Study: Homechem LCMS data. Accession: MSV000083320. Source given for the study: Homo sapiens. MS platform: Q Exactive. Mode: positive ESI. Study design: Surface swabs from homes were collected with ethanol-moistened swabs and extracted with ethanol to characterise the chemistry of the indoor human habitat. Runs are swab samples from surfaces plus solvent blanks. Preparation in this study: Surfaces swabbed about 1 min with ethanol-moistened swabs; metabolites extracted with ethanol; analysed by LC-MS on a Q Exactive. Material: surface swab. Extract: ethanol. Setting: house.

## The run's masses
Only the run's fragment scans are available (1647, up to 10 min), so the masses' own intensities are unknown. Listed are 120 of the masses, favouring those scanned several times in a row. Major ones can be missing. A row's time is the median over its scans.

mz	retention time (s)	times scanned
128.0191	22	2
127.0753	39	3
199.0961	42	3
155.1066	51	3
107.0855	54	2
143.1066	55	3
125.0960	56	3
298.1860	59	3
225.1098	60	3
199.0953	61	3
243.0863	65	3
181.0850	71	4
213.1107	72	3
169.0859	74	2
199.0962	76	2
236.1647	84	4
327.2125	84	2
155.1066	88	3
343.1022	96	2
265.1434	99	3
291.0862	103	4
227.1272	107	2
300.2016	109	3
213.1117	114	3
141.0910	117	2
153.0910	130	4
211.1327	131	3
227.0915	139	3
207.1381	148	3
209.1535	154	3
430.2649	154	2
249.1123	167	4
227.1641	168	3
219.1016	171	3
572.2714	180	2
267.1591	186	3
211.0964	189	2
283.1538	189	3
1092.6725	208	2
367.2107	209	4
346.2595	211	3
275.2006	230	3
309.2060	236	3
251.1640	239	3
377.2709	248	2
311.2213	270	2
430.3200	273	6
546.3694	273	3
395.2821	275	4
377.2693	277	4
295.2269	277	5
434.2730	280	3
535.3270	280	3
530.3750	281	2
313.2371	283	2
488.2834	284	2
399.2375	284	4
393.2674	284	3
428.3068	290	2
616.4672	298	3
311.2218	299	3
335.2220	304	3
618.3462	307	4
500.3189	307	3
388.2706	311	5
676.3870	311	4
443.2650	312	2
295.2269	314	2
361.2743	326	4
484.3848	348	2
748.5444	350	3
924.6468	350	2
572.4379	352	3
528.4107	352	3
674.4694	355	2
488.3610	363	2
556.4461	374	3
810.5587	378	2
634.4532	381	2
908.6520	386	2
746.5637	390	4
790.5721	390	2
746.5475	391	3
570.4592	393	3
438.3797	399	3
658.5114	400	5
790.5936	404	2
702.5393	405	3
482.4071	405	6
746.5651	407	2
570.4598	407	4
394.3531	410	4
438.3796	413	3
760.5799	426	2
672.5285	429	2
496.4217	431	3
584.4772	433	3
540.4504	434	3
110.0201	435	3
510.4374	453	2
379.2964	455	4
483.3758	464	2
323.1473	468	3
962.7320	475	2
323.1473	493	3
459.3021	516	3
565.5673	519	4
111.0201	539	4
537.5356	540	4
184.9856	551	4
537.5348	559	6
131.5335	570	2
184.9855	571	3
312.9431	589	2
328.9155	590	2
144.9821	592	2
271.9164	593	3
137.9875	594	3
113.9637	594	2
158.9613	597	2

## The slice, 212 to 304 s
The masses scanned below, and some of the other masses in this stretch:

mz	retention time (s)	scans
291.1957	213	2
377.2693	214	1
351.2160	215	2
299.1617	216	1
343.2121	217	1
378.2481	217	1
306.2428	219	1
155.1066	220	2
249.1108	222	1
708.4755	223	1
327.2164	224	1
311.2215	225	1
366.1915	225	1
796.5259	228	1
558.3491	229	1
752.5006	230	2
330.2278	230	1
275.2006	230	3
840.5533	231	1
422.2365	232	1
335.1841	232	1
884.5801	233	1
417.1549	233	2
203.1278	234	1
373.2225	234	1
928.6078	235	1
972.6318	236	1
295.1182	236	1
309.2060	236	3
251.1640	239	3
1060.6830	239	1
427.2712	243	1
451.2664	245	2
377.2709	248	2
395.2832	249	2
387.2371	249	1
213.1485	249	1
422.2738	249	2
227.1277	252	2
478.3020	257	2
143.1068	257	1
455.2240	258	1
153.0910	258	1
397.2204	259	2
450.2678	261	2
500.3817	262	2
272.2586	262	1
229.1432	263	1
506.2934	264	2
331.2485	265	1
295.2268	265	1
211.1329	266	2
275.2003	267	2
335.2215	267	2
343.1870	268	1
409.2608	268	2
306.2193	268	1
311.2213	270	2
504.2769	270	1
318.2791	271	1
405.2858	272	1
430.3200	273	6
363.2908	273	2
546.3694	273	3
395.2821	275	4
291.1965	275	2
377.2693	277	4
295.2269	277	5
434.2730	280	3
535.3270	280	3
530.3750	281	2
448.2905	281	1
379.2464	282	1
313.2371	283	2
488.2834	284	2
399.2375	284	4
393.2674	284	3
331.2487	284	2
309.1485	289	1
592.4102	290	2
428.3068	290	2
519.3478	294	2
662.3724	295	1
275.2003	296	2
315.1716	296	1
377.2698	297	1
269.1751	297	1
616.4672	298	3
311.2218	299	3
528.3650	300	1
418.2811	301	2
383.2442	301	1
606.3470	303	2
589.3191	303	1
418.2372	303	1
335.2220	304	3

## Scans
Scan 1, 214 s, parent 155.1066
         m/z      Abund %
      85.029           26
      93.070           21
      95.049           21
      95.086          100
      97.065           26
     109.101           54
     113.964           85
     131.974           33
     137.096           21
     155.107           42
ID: Likely formula C9H14O2 ([M+H]+, ion C9H15O2+). (p = 0.85).
Possible structures for C9H14O2 [M+H]+ (probability): 8% 4-Oxo-2-nonenal, CCCCCC(=O)C=CC=O | 8% 5-pentyl-3H-furan-2-one, CCCCCC1=CCC(=O)O1 | 3% 2-propan-2-ylcyclohexane-1,4-dione, CC(C)C1CC(=O)CCC1=O | 81% not listed
Fragment ions: 155.107: precursor | 137.096: C9H13O+ | 109.101: C8H13+ | 97.065: C6H9O+ | 95.086: C7H11+ | 95.049: C6H7O+ | 93.070: C7H9+ | 85.029: C4H5O2+

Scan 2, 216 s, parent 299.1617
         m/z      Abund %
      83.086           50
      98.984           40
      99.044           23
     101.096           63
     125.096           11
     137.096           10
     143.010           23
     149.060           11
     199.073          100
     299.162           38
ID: [M+H]+ of C12H27O6P; best candidate, uncertain: Bis(2-butoxyethyl) hydrogen phosphate, CCCCOCCOP(=O)(O)OCCOCCCC. (p = 0.58). Likely class: Organic phosphoric acids and derivatives.
Possible structures for C12H27O6P [M+H]+ (probability): 58% Bis(2-butoxyethyl) hydrogen phosphate, CCCCOCCOP(=O)(O)OCCOCCCC | 42% not listed
Fragment ions: 299.162: precursor | 199.073: C6H16O5P+ | 149.060: C9H9O2+ | 143.010: C2H8O5P+ | 137.096: C9H13O+ | 125.096: C8H13O+ | 101.096: C6H13O+ | 99.044: C5H7O2+ | 98.984: H4O4P+ | 83.086: C6H11+

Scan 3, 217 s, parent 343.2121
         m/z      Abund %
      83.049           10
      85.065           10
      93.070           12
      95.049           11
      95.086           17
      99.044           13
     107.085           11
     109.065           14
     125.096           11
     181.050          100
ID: Best ion formula, uncertain: C18H31O6+. (p = 0.81).
Fragment ions: 181.050: C9H9O4+ | 125.096: C8H13O+ | 109.065: C7H9O+ | 107.085: C8H11+ | 99.044: C5H7O2+ | 95.086: C7H11+ | 95.049: C6H7O+ | 93.070: C7H9+ | 85.065: C5H9O+ | 83.049: C5H7O+

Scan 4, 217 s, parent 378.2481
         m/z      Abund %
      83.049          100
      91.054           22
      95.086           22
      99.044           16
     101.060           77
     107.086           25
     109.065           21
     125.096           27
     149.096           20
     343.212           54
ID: Likely formula C18H32O7 ([M+NH4]+, ion C18H36NO7+). (p = 0.80).
Fragment ions: 343.212: C18H31O6+ | 149.096: C10H13O+ | 125.096: C8H13O+ | 109.065: C7H9O+ | 107.086: C8H11+ | 101.060: C5H9O2+ | 99.044: C5H7O2+ | 95.086: C7H11+ | 91.054: C7H7+ | 83.049: C5H7O+

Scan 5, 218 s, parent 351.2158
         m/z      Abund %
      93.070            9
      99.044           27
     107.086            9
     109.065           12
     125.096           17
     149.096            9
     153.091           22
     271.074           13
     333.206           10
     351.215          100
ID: Likely formula C20H30O5 ([M+H]+, ion C20H31O5+). (p = 0.74).
Fragment ions: 351.215: precursor | 333.206: C20H29O4+ | 153.091: C9H13O2+ | 149.096: C10H13O+ | 125.096: C8H13O+ | 109.065: C7H9O+ | 107.086: C8H11+ | 99.044: C5H7O2+ | 93.070: C7H9+

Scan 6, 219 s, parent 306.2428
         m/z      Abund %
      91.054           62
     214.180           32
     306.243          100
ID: Likely formula C19H32NO2 ([M]+, ion C19H32NO2+). (p = 0.87).
Possible structures (probability): 16% C[N+](C)(CCCCCCCCCC(=O)O)Cc1ccccc1 as [M]+ (in silico) | 3% O=C(O)CCCCCCCCCCCNCc1ccccc1 as [M+H]+ (in silico) | 81% not listed
Fragment ions: 306.243: precursor | 214.180: C12H24NO2+ | 91.054: C7H7+

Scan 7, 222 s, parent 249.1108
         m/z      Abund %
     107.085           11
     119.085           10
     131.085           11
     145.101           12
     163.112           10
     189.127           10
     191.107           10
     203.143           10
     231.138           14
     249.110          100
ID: Likely formula C12H18O4 ([M+Na]+, ion C12H18NaO4+). Another ion of the same compound would help confirm this. (p = 0.75).
Fragment ions: 249.110: precursor | 191.107: C12H15O2+ | 163.112: C11H15O+ | 145.101: C11H13+ | 131.085: C10H11+ | 119.085: C9H11+ | 107.085: C8H11+

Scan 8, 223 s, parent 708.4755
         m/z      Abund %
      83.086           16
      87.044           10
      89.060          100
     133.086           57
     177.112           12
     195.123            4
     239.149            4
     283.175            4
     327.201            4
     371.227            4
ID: Likely formula C32H66O15 ([M+NH4]+, ion C32H70NO15+). (p = 0.77). Likely class: Organooxygen compounds. A better scan would help confirm this.
Fragment ions: 327.201: C14H31O8+ | 283.175: C12H27O7+ | 239.149: C10H23O6+ | 195.123: C8H19O5+ | 177.112: C8H17O4+ | 133.086: C6H13O3+ | 89.060: C4H9O2+ | 87.044: C4H7O2+ | 83.086: C6H11+

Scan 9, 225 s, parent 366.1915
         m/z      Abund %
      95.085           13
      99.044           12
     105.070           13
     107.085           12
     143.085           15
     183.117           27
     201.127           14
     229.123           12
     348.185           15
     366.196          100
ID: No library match. No formula scored well. Small ions: 143.085 C11H11+, 107.085 C8H11+, 105.070 C8H9+, 99.044 C5H7O2+, 95.085 C7H11+.

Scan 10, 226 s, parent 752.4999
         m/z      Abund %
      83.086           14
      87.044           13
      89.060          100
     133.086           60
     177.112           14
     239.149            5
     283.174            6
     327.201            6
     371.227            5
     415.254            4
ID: Best ion formula, uncertain: C34H74NO16+. (p = 0.56).
Fragment ions: 415.254: C18H39O10+ | 371.227: C16H35O9+ | 327.201: C14H31O8+ | 283.174: C12H27O7+ | 239.149: C10H23O6+ | 177.112: C8H17O4+ | 133.086: C6H13O3+ | 89.060: C4H9O2+ | 87.044: C4H7O2+ | 83.086: C6H11+

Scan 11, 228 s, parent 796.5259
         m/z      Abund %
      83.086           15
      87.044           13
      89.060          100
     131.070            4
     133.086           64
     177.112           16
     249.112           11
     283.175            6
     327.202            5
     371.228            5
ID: Best ion formula, uncertain: C36H78NO17+. (p = 0.59).
Fragment ions: 371.228: C16H35O9+ | 327.202: C14H31O8+ | 283.175: C12H27O7+ | 249.112: C14H17O4+ | 177.112: C8H17O4+ | 133.086: C6H13O3+ | 131.070: C6H11O3+ | 89.060: C4H9O2+ | 87.044: C4H7O2+ | 83.086: C6H11+

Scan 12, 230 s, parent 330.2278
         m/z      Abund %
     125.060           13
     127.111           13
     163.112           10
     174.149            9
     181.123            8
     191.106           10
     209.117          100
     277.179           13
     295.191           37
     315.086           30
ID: Likely formula C17H28O5 ([M+NH4]+, ion C17H32NO5+). Much of the strong signal is not assigned to this ion.

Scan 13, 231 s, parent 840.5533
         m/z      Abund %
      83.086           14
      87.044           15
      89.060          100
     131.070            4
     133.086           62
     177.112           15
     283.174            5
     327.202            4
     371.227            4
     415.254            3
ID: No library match. No formula scored well. Small ions: 133.086 C6H13O3+, 89.060 C4H9O2+, 87.044 C4H7O2+, 83.086 C6H11+. Commonly read as 133.086 (polyethylene glycol unit), 89.060 (polyethylene glycol unit), though other structures fit.

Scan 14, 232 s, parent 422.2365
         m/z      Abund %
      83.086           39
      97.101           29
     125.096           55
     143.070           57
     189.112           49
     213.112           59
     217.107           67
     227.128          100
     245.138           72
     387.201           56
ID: Best ion formula, uncertain: C19H36NO9+.
Fragment ions: 387.201: C19H31O8+ | 245.138: C12H21O5+ | 227.128: C12H19O4+ | 217.107: C10H17O5+ | 213.112: C11H17O4+ | 189.112: C9H17O4+ | 143.070: C7H11O3+ | 125.096: C8H13O+ | 97.101: C7H13+ | 83.086: C6H11+

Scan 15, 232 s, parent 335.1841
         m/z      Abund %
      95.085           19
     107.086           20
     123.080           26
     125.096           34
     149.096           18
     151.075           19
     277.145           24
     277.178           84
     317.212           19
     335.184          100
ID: Comes out with scan 12, and the two masses fit one molecule, C17H28O5, as [M+NH4]+ there and [M+Na]+ here. That would make the ion C17H28NaO5+.
Fragment ions: 335.184: precursor | 277.178: C15H26NaO3+ | 151.075: C9H11O2+ | 149.096: C10H13O+ | 125.096: C8H13O+ | 123.080: C8H11O+ | 107.086: C8H11+ | 95.085: C7H11+

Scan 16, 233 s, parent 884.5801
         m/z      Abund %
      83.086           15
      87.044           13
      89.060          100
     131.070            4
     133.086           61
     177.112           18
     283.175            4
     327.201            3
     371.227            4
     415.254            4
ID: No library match. No formula scored well. Small ions: 133.086 C6H13O3+, 89.060 C4H9O2+, 87.044 C4H7O2+, 83.086 C6H11+. Commonly read as 133.086 (polyethylene glycol unit), 89.060 (polyethylene glycol unit), though other structures fit.

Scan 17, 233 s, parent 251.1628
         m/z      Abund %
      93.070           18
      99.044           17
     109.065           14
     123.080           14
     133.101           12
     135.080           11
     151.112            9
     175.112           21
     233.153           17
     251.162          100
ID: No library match. No formula scored well. Precursor loses H2O to 233.153. Small ions: 151.112 C10H15O+, 135.080 C9H11O+, 133.101 C10H13+, 123.080 C8H11O+, 109.065 C7H9O+, 99.044 C5H7O2+, 93.070 C7H9+.

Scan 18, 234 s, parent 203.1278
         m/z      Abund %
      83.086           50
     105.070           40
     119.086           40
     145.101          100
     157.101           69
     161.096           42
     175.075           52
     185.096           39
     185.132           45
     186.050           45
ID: Best ion formula, uncertain: C10H19O4+. A better scan would help confirm this.

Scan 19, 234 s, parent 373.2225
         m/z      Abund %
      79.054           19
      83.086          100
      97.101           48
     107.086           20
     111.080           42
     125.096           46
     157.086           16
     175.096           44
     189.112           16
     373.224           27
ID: Best ion formula, uncertain: C19H33O7+. A better scan would help confirm this. (p = 0.86).
Fragment ions: 373.224: precursor | 189.112: C9H17O4+ | 175.096: C8H15O4+ | 157.086: C8H13O3+ | 125.096: C8H13O+ | 111.080: C7H11O+ | 107.086: C8H11+ | 97.101: C7H13+ | 83.086: C6H11+ | 79.054: C6H7+

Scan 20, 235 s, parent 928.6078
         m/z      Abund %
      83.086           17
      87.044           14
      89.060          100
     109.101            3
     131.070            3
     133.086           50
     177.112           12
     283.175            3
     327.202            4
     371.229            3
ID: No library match. No formula scored well. Small ions: 133.086 C6H13O3+, 89.060 C4H9O2+, 87.044 C4H7O2+, 83.086 C6H11+. Commonly read as 133.086 (polyethylene glycol unit), 89.060 (polyethylene glycol unit), though other structures fit.

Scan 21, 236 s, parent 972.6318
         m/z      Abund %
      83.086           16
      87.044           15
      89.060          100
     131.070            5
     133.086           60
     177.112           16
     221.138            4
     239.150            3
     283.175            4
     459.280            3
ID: Best ion formula, uncertain: C44H94NO21+. (p = 0.58).
Fragment ions: 177.112: C8H17O4+ | 133.086: C6H13O3+ | 131.070: C6H11O3+ | 89.060: C4H9O2+ | 87.044: C4H7O2+ | 83.086: C6H11+

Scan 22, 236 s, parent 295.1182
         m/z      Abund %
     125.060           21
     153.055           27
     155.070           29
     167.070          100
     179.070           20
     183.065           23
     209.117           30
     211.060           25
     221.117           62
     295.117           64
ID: Best ion formula, uncertain: C15H19O6+. (p = 0.79).
Possible structures for C15H18O6 [M+H]+ (probability): 12% Tutin, C=C(C)C1C2OC(=O)C1C1(O)C3OC3C3(CO3)C1(C)C2O | 4% Corianin, C=C(C)C1C2OC(=O)C1C1(O)C3OC3C3(O)COC2C31C | 84% not listed
Fragment ions: 295.117: precursor | 221.117: C13H17O3+ | 211.060: C10H11O5+ | 209.117: C12H17O3+ | 183.065: C9H11O4+ | 179.070: C10H11O3+ | 167.070: C9H11O3+ | 155.070: C8H11O3+ | 153.055: C8H9O3+ | 125.060: C7H9O2+

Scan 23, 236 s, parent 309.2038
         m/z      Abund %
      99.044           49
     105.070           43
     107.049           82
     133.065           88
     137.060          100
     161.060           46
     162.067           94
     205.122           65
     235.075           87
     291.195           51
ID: Best ion formula, uncertain: C18H29O4+. (p = 0.79).
Fragment ions: 291.195: C18H27O3+ | 205.122: C13H17O2+ | 162.067: C10H10O2+• | 161.060: C10H9O2+ | 137.060: C8H9O2+ | 133.065: C9H9O+ | 107.049: C7H7O+ | 105.070: C8H9+ | 99.044: C5H7O2+

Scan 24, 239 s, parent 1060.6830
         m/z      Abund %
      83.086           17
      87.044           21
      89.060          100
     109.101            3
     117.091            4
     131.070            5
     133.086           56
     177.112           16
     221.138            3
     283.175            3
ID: Likely formula C48H98O23 ([M+NH4]+, ion C48H102NO23+). (p = 0.74). Likely class: Organooxygen compounds.
Fragment ions: 177.112: C8H17O4+ | 133.086: C6H13O3+ | 131.070: C6H11O3+ | 89.060: C4H9O2+ | 87.044: C4H7O2+ | 83.086: C6H11+

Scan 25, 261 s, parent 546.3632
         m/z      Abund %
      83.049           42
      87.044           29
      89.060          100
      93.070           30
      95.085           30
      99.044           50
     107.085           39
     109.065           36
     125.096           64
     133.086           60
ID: Best ion formula, uncertain: C28H52NO9+. Another ion of the same compound would help confirm this. (p = 0.62).
Fragment ions: 133.086: C6H13O3+ | 125.096: C8H13O+ | 109.065: C7H9O+ | 107.085: C8H11+ | 99.044: C5H7O2+ | 95.085: C7H11+ | 93.070: C7H9+ | 89.060: C4H9O2+ | 87.044: C4H7O2+ | 83.049: C5H7O+

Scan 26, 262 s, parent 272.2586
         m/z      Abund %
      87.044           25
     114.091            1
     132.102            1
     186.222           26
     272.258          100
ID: [M]+ of C16H34NO2; probably 3-carboxypropyl-decyl-dimethylazanium, CCCCCCCCCC[N+](C)(C)CCCC(=O)O or a near isomer. (p = 0.76). Likely class: Fatty Acyls.
Fragment ions: 272.258: precursor | 186.222: C12H28N+ | 132.102: C6H14NO2+ | 114.091: C6H12NO+ | 87.044: C4H7O2+

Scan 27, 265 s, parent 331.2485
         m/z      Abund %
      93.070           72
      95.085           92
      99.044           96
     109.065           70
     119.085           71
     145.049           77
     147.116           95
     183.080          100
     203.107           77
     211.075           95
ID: Best ion formula, uncertain: C18H35O5+. This spectrum alone may not be enough to confirm it. (p = 0.56).
Fragment ions: 147.116: C11H15+ | 145.049: C6H9O4+ | 119.085: C9H11+ | 109.065: C7H9O+ | 99.044: C5H7O2+ | 95.085: C7H11+ | 93.070: C7H9+

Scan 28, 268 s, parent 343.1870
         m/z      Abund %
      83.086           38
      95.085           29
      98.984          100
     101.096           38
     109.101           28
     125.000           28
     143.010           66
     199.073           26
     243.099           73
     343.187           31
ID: [M+H]+ of C14H31O7P; best candidate, uncertain: bis(2-butoxyethyl) 2-hydroxyethyl phosphate, CCCCOCCOP(=O)(OCCO)OCCOCCCC. (p = 0.56). Likely class: Organic phosphoric acids and derivatives.
Possible structures for C14H31O7P [M+H]+ (probability): 56% bis(2-butoxyethyl) 2-hydroxyethyl phosphate, CCCCOCCOP(=O)(OCCO)OCCOCCCC | 5% CCCCOCCOCCOP(=O)(O)OCCOCCCC (in silico) | 39% not listed
Fragment ions: 343.187: precursor | 243.099: C8H20O6P+ | 199.073: C6H16O5P+ | 143.010: C2H8O5P+ | 125.000: C2H6O4P+ | 109.101: C8H13+ | 101.096: C6H13O+ | 98.984: H4O4P+ | 95.085: C7H11+ | 83.086: C6H11+

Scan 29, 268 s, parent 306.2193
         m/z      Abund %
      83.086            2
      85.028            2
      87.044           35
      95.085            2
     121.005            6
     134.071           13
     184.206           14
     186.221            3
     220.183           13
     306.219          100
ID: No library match. No formula scored well. Small ions: 134.071 C7H8N3+, 95.085 C7H11+, 87.044 C4H7O2+, 83.086 C6H11+.

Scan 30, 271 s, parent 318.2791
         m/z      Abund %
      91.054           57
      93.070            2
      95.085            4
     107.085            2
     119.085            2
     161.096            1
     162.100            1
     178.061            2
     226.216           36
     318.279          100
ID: Likely formula C21H36NO ([M]+, ion C21H36NO+). (p = 0.89). Likely class: Benzene and substituted derivatives.
Possible structures for C21H36NO [M]+ (probability): 23% CC(=O)CCCCCCCCCC[N+](C)(C)Cc1ccccc1 (in silico) | 77% not listed
Fragment ions: 318.279: precursor | 226.216: C14H28NO+ | 95.085: C7H11+ | 91.054: C7H7+

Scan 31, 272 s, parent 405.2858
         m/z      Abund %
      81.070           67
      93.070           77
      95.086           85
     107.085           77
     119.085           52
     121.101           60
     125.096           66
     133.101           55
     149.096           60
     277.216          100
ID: Likely formula C21H40O7 ([M+H]+, ion C21H41O7+). (p = 0.79).
Fragment ions: 277.216: C18H29O2+ | 149.096: C10H13O+ | 133.101: C10H13+ | 125.096: C8H13O+ | 121.101: C9H13+ | 119.085: C9H11+ | 107.085: C8H11+ | 95.086: C7H11+ | 93.070: C7H9+ | 81.070: C6H9+

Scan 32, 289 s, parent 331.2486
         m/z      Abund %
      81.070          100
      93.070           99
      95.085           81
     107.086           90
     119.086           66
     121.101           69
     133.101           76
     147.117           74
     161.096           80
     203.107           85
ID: Likely formula C18H34O5 ([M+H]+, ion C18H35O5+). A better scan would help confirm this. (p = 0.85).
Fragment ions: 161.096: C11H13O+ | 147.117: C11H15+ | 133.101: C10H13+ | 121.101: C9H13+ | 119.086: C9H11+ | 107.086: C8H11+ | 95.085: C7H11+ | 93.070: C7H9+ | 81.070: C6H9+

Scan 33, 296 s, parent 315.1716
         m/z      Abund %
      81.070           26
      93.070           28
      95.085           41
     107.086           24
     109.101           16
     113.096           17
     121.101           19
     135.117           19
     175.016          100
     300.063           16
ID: Best ion formula, uncertain: C18H28KO2+. Another ion of the same compound would help confirm this. (p = 0.69).
Fragment ions: 175.016: C8H8KO2+ | 135.117: C10H15+ | 121.101: C9H13+ | 113.096: C7H13O+ | 109.101: C8H13+ | 107.086: C8H11+ | 95.085: C7H11+ | 93.070: C7H9+ | 81.070: C6H9+

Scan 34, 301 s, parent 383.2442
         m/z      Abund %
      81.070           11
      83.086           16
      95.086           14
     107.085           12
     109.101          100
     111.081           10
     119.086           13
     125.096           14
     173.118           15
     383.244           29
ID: Best ion formula, uncertain: C21H35O6+. (p = 0.73).
Fragment ions: 383.244: precursor | 173.118: C9H17O3+ | 125.096: C8H13O+ | 119.086: C9H11+ | 111.081: C7H11O+ | 109.101: C8H13+ | 107.085: C8H11+ | 95.086: C7H11+ | 83.086: C6H11+ | 81.070: C6H9+

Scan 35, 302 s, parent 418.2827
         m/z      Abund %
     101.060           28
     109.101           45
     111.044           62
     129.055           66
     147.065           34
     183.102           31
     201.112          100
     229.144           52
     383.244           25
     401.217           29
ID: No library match. Candidate ion formulas, none certain: C20H41N3O4P+ 0.08. Small ions: 147.065 C6H11O4+, 129.055 C6H9O3+, 111.044 C6H7O2+, 109.101 C8H13+, 101.060 C5H9O2+.

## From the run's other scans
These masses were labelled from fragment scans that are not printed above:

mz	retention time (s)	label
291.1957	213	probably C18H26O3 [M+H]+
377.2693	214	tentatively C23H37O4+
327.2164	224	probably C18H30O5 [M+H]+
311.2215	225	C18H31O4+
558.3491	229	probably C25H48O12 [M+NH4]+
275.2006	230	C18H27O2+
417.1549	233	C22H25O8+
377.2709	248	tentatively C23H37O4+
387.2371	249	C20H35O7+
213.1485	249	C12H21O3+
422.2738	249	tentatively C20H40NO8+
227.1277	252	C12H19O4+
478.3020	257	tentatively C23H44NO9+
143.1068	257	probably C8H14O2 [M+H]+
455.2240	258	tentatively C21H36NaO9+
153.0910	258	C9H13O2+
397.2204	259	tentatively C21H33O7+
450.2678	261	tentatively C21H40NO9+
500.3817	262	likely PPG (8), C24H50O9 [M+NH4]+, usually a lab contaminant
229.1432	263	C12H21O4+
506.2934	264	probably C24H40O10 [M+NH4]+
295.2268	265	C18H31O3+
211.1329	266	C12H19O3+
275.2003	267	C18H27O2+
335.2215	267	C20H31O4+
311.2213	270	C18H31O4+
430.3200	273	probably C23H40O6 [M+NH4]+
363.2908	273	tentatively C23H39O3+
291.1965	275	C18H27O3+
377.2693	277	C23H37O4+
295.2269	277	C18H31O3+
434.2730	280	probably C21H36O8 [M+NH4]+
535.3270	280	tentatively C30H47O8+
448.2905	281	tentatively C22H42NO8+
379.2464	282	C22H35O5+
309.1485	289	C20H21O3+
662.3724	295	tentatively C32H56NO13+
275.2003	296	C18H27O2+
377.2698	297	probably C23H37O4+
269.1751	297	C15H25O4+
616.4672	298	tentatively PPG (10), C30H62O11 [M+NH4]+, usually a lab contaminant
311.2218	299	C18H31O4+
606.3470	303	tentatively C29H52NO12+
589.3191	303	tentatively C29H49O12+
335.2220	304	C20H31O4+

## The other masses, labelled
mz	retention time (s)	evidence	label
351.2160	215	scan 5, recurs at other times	probably C20H30O5 [M+H]+ (perhaps background, or a peak's tail)
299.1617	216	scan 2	tentatively Bis(2-butoxyethyl) hydrogen phosphate, C12H27O6P [M+H]+, usually a lab contaminant
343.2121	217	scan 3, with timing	probably [M+H-H2O]+ of the molecule that gives 378.2481 (C18H32O7)
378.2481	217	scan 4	probably C18H32O7 [M+NH4]+
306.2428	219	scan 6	probably C19H32NO2 [M]+
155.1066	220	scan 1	probably C9H14O2 [M+H]+
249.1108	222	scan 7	probably C12H18O4 [M+Na]+
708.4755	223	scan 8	probably C32H66O15 [M+NH4]+, in a PEG-type series, so probably a contaminant
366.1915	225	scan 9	unknown
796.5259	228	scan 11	tentatively C36H78NO17+, in a PEG-type series, so probably a contaminant
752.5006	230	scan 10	tentatively C34H74NO16+, in a PEG-type series, so probably a contaminant
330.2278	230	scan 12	probably C17H28O5 [M+NH4]+ (the spectrum may be mixed)
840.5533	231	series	probably an ethoxylated polymer, one of a series 44.026 Da apart in neutral mass
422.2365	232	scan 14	tentatively C19H36NO9+
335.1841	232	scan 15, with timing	probably [M+Na]+ of the molecule that gives 330.2278 (C17H28O5)
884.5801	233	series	probably an ethoxylated polymer, one of a series 44.026 Da apart in neutral mass
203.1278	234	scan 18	tentatively C10H19O4+
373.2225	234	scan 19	tentatively C19H33O7+
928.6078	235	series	probably an ethoxylated polymer, one of a series 44.026 Da apart in neutral mass
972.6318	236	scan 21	tentatively C44H94NO21+, in a PEG-type series, so probably a contaminant
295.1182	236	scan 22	tentatively C15H19O6+
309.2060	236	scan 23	tentatively C18H29O4+
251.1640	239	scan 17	unknown
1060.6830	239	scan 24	probably C48H98O23 [M+NH4]+
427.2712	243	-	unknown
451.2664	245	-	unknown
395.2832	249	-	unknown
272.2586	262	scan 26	likely 3-carboxypropyl-decyl-dimethylazanium or an isomer, C16H34NO2 [M]+, usually a lab contaminant
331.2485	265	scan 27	tentatively C18H35O5+
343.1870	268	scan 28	tentatively bis(2-butoxyethyl) 2-hydroxyethyl phosphate, C14H31O7P [M+H]+, usually a lab contaminant
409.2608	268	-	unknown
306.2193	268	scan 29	unknown
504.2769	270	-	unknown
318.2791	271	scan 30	probably C21H36NO [M]+
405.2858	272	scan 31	probably C21H40O7 [M+H]+
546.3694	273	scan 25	tentatively C28H52NO9+
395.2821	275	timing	probably [M+H-H2O]+ of the molecule that gives 430.3200 (C23H40O6)
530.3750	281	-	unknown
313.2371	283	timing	probably [M+H-H2O]+ of the molecule that gives 331.2487 (C18H34O5)
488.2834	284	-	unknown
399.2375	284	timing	probably [M+H-H2O]+ of the molecule that gives 434.2730 (C21H36O8)
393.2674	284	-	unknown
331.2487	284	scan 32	probably C18H34O5 [M+H]+
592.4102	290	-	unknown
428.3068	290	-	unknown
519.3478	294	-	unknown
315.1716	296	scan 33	tentatively C18H28KO2+
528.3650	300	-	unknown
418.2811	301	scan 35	unknown
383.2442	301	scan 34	tentatively C21H35O6+
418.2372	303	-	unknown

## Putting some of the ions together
- At 217 s, 2 masses probably come from one molecule, C18H32O7: 378.2481 [M+NH4]+ and 343.2121 [M+H-H2O]+.
- At 230 s, 2 masses probably come from one molecule, C17H28O5: 330.2278 [M+NH4]+ and 335.1841 [M+Na]+.
- At 273 s, 2 masses probably come from one molecule, C23H40O6: 430.3200 [M+NH4]+ and 395.2821 [M+H-H2O]+.
- At 280 s, 2 masses probably come from one molecule, C21H36O8: 434.2730 [M+NH4]+ and 399.2375 [M+H-H2O]+.
- At 284 s, 2 masses probably come from one molecule, C18H34O5: 331.2487 [M+H]+ and 313.2371 [M+H-H2O]+.